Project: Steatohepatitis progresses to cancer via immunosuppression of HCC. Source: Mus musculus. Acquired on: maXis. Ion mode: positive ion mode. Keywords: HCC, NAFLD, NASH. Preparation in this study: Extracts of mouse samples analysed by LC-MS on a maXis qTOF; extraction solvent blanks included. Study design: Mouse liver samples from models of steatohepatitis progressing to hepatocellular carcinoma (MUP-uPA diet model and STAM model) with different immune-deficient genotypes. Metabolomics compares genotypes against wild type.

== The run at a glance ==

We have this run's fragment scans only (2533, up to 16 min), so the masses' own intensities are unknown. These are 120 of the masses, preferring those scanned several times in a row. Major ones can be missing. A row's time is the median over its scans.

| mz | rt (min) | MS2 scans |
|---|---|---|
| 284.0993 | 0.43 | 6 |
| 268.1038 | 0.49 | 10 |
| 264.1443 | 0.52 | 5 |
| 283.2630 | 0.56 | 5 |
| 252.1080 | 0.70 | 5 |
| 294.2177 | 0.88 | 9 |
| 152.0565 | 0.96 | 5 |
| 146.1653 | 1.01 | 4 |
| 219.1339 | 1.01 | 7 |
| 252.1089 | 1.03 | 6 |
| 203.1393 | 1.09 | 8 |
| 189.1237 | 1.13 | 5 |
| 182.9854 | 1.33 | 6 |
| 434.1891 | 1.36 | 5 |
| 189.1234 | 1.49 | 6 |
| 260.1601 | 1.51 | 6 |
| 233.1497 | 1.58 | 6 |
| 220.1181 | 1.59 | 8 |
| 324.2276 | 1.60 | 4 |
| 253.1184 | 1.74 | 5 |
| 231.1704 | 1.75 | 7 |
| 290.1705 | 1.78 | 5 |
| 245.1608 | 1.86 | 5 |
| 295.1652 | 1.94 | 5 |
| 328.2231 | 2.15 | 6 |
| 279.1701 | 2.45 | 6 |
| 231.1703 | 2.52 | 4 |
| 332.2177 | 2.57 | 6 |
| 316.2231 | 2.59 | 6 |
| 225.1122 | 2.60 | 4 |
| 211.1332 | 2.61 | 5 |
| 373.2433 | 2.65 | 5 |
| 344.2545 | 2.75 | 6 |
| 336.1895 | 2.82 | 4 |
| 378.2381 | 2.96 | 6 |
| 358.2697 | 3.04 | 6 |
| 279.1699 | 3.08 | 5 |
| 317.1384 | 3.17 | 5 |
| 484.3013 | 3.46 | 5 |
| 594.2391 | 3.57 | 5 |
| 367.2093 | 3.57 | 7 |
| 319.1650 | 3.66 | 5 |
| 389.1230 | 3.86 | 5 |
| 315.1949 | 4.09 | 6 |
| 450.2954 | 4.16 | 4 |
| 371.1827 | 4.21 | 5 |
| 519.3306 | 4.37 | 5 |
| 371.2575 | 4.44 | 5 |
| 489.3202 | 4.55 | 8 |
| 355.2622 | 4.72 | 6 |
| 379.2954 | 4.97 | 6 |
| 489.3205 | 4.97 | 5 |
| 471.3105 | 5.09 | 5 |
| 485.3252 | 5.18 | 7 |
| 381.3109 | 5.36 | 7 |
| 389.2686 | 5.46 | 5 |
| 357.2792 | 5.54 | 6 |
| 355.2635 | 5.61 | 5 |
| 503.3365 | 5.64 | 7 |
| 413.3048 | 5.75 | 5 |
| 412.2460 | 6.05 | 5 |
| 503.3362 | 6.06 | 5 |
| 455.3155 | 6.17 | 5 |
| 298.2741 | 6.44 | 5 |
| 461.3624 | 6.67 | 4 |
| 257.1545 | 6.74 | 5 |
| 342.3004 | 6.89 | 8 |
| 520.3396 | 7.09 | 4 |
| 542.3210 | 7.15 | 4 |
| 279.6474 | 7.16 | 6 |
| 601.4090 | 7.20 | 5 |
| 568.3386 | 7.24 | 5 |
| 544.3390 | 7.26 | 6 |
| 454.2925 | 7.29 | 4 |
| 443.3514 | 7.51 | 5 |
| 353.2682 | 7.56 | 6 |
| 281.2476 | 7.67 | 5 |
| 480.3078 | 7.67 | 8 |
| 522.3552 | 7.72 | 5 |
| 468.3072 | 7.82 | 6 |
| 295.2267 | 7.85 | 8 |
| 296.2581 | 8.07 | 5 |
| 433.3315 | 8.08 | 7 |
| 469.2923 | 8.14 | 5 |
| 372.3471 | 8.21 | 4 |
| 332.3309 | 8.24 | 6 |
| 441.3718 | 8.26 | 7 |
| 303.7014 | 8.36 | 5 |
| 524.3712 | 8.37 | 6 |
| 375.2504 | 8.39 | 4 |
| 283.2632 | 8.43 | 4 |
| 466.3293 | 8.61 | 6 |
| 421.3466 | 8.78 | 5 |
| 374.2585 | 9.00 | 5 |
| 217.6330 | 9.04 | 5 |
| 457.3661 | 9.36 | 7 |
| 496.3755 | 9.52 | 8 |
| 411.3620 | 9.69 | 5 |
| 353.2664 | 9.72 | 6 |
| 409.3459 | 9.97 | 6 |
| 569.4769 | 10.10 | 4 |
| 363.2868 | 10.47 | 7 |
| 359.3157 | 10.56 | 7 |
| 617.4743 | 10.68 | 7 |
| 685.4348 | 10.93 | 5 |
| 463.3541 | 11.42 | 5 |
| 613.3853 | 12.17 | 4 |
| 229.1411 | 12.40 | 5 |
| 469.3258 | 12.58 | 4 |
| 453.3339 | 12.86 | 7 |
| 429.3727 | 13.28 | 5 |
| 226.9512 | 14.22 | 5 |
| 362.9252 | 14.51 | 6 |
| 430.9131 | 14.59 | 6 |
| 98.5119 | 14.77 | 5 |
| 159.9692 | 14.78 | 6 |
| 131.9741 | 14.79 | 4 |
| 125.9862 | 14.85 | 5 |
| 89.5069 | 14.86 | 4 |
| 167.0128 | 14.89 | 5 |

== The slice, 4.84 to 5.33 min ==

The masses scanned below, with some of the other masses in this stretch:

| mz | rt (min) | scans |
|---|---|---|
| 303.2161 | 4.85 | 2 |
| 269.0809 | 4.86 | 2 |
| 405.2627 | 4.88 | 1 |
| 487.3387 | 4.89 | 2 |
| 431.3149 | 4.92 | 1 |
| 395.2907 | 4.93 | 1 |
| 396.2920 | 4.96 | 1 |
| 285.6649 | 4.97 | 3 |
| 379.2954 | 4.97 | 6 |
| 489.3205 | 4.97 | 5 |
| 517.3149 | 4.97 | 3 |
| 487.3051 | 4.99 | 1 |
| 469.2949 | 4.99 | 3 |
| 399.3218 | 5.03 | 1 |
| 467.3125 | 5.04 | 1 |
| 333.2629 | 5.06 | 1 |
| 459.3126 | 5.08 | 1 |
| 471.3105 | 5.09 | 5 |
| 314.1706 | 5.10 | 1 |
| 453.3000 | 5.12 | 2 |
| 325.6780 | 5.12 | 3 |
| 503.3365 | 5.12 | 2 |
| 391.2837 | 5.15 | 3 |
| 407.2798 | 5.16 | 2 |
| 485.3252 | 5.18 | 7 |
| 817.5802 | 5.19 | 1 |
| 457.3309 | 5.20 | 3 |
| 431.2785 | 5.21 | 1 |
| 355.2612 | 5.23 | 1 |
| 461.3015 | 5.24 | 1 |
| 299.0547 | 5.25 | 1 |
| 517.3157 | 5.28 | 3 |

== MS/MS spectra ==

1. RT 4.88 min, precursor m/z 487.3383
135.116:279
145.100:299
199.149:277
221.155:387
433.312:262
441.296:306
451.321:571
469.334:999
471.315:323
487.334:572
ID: Neutral losses: 2 H2O to 451.321, C2H6O to 441.296. Ranked ion formulas (unconfirmed): C30H47O5+ 0.16. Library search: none.

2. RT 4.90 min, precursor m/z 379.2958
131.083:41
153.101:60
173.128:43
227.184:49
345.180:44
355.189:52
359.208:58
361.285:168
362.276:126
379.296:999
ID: Tentative composition C22H39N2O3+. This scan alone may not settle the call.

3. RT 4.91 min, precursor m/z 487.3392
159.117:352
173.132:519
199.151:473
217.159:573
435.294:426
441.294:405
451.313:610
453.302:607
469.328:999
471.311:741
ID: Tentative composition C30H47O5+.
Peaks: m/z 159.117 C12H15+ | m/z 173.132 C13H17+ | m/z 217.159 C15H21O+ | m/z 453.302 C29H41O4+ | m/z 469.328 C30H45O4+ | m/z 471.311 C29H43O5+

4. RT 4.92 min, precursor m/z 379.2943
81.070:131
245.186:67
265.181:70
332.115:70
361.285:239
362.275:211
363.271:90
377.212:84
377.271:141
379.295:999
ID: Tentative composition C22H39N2O3+. This scan alone may not settle the call.

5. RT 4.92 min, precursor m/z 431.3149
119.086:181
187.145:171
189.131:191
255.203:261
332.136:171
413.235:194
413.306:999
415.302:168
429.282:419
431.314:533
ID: Neutral losses: H2O to 413.306. Small ions: 119.086 C9H11+. No formula scored well. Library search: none.

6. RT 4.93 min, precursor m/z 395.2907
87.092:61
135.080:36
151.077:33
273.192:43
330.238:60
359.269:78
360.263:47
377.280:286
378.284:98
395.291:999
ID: C22H39N2O4+; most likely C22H38N2O4 as [M+H]+. No structure assigned. This scan alone may not settle the call.
Peaks: m/z 87.092 C4H11N2+ | m/z 135.080 C9H11O+ | m/z 359.269 C22H35N2O2+ | m/z 377.280 C22H37N2O3+ | m/z 395.291 precursor

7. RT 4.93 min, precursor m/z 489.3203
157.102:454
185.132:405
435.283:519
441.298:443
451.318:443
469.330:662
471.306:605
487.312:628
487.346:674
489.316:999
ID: Tentative composition C29H45O6+. This scan alone may not settle the call.

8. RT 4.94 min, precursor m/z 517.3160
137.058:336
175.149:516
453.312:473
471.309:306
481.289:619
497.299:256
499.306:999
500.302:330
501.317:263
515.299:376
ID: Tentative composition C30H45O7+.

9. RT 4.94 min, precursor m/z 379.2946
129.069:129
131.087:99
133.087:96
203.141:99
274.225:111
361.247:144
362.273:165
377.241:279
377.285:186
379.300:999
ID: Tentative composition C22H39N2O3+. This scan alone may not settle the call.

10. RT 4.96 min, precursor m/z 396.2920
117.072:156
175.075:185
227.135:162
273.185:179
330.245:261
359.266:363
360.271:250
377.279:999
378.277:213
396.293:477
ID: Neutral losses: 2 H2O to 360.271. No formula scored well. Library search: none.

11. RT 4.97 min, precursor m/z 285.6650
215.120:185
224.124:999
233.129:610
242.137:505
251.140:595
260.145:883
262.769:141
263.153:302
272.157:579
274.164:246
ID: No formula scored well. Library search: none.

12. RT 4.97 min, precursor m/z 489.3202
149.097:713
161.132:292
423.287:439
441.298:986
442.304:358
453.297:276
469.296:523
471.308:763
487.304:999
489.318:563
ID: Tentative composition C29H45O6+. This scan alone may not settle the call.
Peaks: m/z 149.097 C10H13O+ | m/z 161.132 C12H17+ | m/z 423.287 C28H39O3+ | m/z 441.298 C28H41O4+ | m/z 453.297 C29H41O4+ | m/z 471.308 C29H43O5+ | m/z 489.318 precursor

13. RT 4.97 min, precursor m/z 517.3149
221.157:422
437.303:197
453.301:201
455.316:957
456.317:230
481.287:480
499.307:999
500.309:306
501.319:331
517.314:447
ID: Tentative composition C30H45O7+.
Peaks: m/z 437.303 C29H41O3+ | m/z 453.301 C29H41O4+ | m/z 455.316 C29H43O4+ | m/z 499.307 C30H43O6+ | m/z 517.314 precursor

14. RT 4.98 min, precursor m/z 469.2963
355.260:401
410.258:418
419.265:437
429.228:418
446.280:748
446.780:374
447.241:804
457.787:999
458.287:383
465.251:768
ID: The ion is C29H41O5+. This ion alone may not settle the call. Some main peaks are unassigned, so the spectrum may be mixed.

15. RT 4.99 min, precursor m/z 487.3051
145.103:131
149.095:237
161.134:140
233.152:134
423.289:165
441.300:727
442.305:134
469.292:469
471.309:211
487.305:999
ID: The ion is C29H43O6+.
Peaks: m/z 145.103 C11H13+ | m/z 149.095 C10H13O+ | m/z 161.134 C12H17+ | m/z 233.152 C15H21O2+ | m/z 423.289 C28H39O3+ | m/z 441.300 C28H41O4+ | m/z 469.292 C29H41O5+ | m/z 487.305 precursor

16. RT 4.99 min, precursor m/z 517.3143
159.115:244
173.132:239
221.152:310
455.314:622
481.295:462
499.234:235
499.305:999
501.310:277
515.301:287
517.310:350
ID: Tentative composition C30H45O7+.
Peaks: m/z 159.115 C12H15+ | m/z 173.132 C13H17+ | m/z 221.152 C14H21O2+ | m/z 455.314 C29H43O4+ | m/z 481.295 C30H41O5+ | m/z 499.305 C30H43O6+

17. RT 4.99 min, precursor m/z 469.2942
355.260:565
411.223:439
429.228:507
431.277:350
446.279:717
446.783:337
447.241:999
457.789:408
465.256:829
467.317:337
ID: The ion is C29H41O5+. This ion alone may not settle the call. Some main peaks are unassigned, so the spectrum may be mixed.

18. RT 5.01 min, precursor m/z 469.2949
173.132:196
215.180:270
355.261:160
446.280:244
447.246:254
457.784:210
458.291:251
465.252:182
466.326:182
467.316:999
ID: The ion is C29H41O5+. This ion alone may not settle the call. Some main peaks are unassigned, so the spectrum may be mixed.

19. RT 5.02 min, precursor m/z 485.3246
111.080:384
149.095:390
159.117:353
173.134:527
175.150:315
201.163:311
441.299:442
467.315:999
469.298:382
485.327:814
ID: C30H45O5+; most likely C30H44O5 as [M+H]+. No structure assigned.
Peaks: m/z 111.080 C7H11O+ | m/z 149.095 C10H13O+ | m/z 159.117 C12H15+ | m/z 173.134 C13H17+ | m/z 201.163 C15H21+ | m/z 441.299 C28H41O4+ | m/z 467.315 C30H43O4+ | m/z 469.298 C29H41O5+

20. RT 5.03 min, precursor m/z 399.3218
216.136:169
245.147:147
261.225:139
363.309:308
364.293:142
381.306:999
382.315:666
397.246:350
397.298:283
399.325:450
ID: Tentative composition C27H43O2+. This scan alone may not settle the call. Some main peaks are unassigned, so the spectrum may be mixed.

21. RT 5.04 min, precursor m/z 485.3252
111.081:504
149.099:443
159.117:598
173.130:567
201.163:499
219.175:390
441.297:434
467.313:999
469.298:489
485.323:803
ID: C30H45O5+; most likely C30H44O5 as [M+H]+. No structure assigned.
Peaks: m/z 111.081 C7H11O+ | m/z 159.117 C12H15+ | m/z 201.163 C15H21+ | m/z 219.175 C15H23O+ | m/z 441.297 C28H41O4+ | m/z 467.313 C30H43O4+ | m/z 469.298 C29H41O5+ | m/z 485.323 precursor

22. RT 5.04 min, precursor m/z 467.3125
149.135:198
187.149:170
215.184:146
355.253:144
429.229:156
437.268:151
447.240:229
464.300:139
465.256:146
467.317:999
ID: Tentative composition C30H43O4+. This scan alone may not settle the call.

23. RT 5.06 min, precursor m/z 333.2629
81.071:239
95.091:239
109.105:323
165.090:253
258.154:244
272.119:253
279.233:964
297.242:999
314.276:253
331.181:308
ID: The ion is C18H37O5+. This scan alone may not settle the call. Some main peaks are unassigned, so the spectrum may be mixed.

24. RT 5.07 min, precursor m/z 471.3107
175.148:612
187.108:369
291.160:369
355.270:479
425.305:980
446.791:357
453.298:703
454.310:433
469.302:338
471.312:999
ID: Tentative composition C29H43O5+.

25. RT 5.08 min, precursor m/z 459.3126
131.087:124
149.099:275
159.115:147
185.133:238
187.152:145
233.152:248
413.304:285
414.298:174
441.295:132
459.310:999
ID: Tentative composition C28H43O5+.

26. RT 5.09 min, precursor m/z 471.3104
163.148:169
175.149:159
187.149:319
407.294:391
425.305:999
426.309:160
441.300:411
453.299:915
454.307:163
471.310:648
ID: C29H43O5+; most likely C29H42O5 as [M+H]+. No structure assigned.
Peaks: m/z 163.148 C12H19+ | m/z 175.149 C13H19+ | m/z 187.149 C14H19+ | m/z 407.294 C28H39O2+ | m/z 425.305 C28H41O3+ | m/z 441.300 C28H41O4+ | m/z 453.299 C29H41O4+ | m/z 471.310 precursor

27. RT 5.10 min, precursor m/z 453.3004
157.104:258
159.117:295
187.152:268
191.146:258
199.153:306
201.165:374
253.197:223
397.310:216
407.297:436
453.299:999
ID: Tentative composition C29H41O4+. Some main peaks are unassigned, so the spectrum may be mixed.

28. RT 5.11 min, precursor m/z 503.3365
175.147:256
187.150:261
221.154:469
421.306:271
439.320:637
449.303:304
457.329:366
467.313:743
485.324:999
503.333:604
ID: The ion is C30H47O6+.
Candidates for C30H46O6 [M+H]+, with the chance of each: Medicagenic acid, CC1(C)CCC2(C(=O)O)CCC3(C)C(=CCC4C5(C)CC(O)C(O)C(C)(C(=O)O)C5CCC43C)C2C1 (17%) | ilexgeninA, CC1CCC2(C(=O)O)CCC3(C)C(=CCC4C5(C)CCC(O)C(C)(C(=O)O)C5CCC43C)C2C1(C)O (5%) | Esculentic acid (Phytolacca), CC1(C(=O)O)CCC2(C(=O)O)CCC3(C)C(=CCC4C5(C)CCC(O)C(C)(CO)C5CCC43C)C2C1 (4%) | not listed (74%)
Peaks: m/z 175.147 C13H19+ | m/z 221.154 C14H21O2+ | m/z 421.306 C29H41O2+ | m/z 439.320 C29H43O3+ | m/z 449.303 C30H41O3+ | m/z 457.329 C29H45O4+ | m/z 467.313 C30H43O4+ | m/z 485.324 C30H45O5+ | m/z 503.333 precursor

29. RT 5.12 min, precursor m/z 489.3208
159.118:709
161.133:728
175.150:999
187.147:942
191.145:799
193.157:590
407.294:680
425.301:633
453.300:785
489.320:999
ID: C29H45O6+; most likely C29H44O6 as [M+H]+. No structure assigned.
Candidates for C29H44O6 [M+H]+, with the chance of each: CC1(C)CCC2(C(=O)O)CCC3=C(CCC4C3(C)CCC3C4(C)CC(O)C(O)C3(C)C(=O)O)C2C1 (29%) | CC1CCC2(C(=O)O)CCC3(C)C(=CCC4C5CCC(O)C(C)(C(=O)O)C5CCC43C)C2C1(C)O (3%) | not listed (68%)
Peaks: m/z 159.118 C12H15+ | m/z 161.133 C12H17+ | m/z 175.150 C13H19+ | m/z 187.147 C14H19+ | m/z 191.145 C13H19O+ | m/z 193.157 C13H21O+ | m/z 407.294 C28H39O2+ | m/z 425.301 C28H41O3+ | m/z 453.300 C29H41O4+ | m/z 489.320 precursor

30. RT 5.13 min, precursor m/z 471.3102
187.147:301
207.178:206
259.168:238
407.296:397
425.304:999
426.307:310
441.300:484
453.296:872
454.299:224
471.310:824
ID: C29H43O5+; most likely C29H42O5 as [M+H]+. No structure assigned.
Peaks: m/z 187.147 C14H19+ | m/z 259.168 C17H23O2+ | m/z 407.296 C28H39O2+ | m/z 425.304 C28H41O3+ | m/z 441.300 C28H41O4+ | m/z 453.296 C29H41O4+ | m/z 471.310 precursor

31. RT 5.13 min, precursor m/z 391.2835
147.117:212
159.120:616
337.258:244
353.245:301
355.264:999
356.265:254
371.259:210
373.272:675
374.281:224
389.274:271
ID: The ion is C24H39O4+.

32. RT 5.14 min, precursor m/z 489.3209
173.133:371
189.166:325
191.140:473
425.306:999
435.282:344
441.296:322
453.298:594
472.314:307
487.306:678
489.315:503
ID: Neutral losses: 2 H2O to 453.298, CH2O2 + H2O to 425.306. No formula scored well. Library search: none.

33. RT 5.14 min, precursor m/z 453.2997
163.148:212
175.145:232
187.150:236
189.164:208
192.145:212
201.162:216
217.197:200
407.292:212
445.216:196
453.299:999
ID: Tentative composition C29H41O4+. This scan alone may not settle the call. Some main peaks are unassigned, so the spectrum may be mixed.

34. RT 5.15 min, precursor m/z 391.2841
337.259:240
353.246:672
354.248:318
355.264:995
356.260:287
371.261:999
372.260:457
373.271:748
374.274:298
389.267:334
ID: The ion is C24H39O4+.

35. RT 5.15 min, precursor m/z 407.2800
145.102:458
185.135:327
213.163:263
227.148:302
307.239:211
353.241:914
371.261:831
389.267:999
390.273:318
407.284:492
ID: The ion is C24H39O5+.

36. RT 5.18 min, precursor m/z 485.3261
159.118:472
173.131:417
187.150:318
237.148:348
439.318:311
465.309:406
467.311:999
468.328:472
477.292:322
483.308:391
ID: Neutral losses: CH2O2 to 439.318. Ranked ion formulas (unconfirmed): C30H45O5+ 0.63. Assuming C30H45O5+: fragment formulas: 467.311 C30H43O4+, 439.318 C29H43O3+, 237.148 C14H21O3+, 187.150 C14H19+, 173.131 C13H17+, 159.118 C12H15+. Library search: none.

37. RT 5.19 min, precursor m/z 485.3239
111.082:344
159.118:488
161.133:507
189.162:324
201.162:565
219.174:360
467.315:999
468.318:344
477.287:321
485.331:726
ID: Tentative composition C30H45O5+.
Peaks: m/z 111.082 C7H11O+ | m/z 159.118 C12H15+ | m/z 161.133 C12H17+ | m/z 189.162 C14H21+ | m/z 201.162 C15H21+ | m/z 219.174 C15H23O+ | m/z 467.315 C30H43O4+ | m/z 485.331 precursor

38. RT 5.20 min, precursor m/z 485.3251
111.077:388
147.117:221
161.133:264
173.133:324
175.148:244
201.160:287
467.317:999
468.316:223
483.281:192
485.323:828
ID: Tentative composition C30H45O5+.
Peaks: m/z 147.117 C11H15+ | m/z 161.133 C12H17+ | m/z 173.133 C13H17+ | m/z 175.148 C13H19+ | m/z 467.317 C30H43O4+ | m/z 485.323 precursor

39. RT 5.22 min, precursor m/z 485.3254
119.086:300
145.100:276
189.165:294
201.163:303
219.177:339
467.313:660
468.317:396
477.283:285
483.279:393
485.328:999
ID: Tentative composition C30H45O5+.

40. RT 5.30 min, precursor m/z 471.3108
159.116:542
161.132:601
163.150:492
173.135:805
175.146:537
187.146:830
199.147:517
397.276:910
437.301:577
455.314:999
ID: Tentative composition C29H43O5+.
Peaks: m/z 159.116 C12H15+ | m/z 161.132 C12H17+ | m/z 163.150 C12H19+ | m/z 187.146 C14H19+ | m/z 199.147 C15H19+ | m/z 397.276 C26H37O3+

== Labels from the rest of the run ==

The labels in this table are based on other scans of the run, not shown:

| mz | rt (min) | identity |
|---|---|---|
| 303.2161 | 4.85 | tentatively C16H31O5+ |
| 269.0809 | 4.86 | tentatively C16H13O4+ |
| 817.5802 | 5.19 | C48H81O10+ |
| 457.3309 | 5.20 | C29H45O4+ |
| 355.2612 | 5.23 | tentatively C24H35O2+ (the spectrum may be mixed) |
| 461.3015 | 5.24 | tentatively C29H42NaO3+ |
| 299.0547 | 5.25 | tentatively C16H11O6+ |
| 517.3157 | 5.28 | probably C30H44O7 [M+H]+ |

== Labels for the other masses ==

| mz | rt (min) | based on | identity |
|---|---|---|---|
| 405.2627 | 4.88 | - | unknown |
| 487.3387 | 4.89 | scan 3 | tentatively C30H47O5+ |
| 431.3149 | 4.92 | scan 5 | unknown |
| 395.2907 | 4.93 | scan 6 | probably C22H38N2O4 [M+H]+ |
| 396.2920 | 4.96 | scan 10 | unknown |
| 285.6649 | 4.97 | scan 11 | unknown |
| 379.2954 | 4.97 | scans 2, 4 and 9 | tentatively C22H39N2O3+ |
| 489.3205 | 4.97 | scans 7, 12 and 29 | probably C29H44O6 [M+H]+ |
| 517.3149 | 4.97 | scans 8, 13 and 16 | tentatively C30H45O7+ |
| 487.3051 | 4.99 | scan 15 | C29H43O6+ |
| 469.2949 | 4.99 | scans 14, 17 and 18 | probably C29H41O5+ (the spectrum may be mixed) |
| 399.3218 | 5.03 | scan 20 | tentatively C27H43O2+ (the spectrum may be mixed) |
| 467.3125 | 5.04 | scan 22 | tentatively C30H43O4+ |
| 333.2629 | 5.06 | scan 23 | probably C18H37O5+ (the spectrum may be mixed) |
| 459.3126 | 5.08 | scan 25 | tentatively C28H43O5+ |
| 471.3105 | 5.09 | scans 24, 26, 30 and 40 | probably C29H42O5 [M+H]+ |
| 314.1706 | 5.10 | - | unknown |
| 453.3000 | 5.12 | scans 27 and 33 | tentatively C29H41O4+ (the spectrum may be mixed) |
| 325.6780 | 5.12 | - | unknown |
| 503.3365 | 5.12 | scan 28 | C30H47O6+ |
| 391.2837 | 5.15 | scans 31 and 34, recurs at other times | probably C24H39O4+ (perhaps background, or a peak's tail) |
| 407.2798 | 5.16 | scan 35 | probably C24H39O5+ |
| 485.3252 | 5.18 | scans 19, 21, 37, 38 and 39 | probably C30H44O5 [M+H]+ |
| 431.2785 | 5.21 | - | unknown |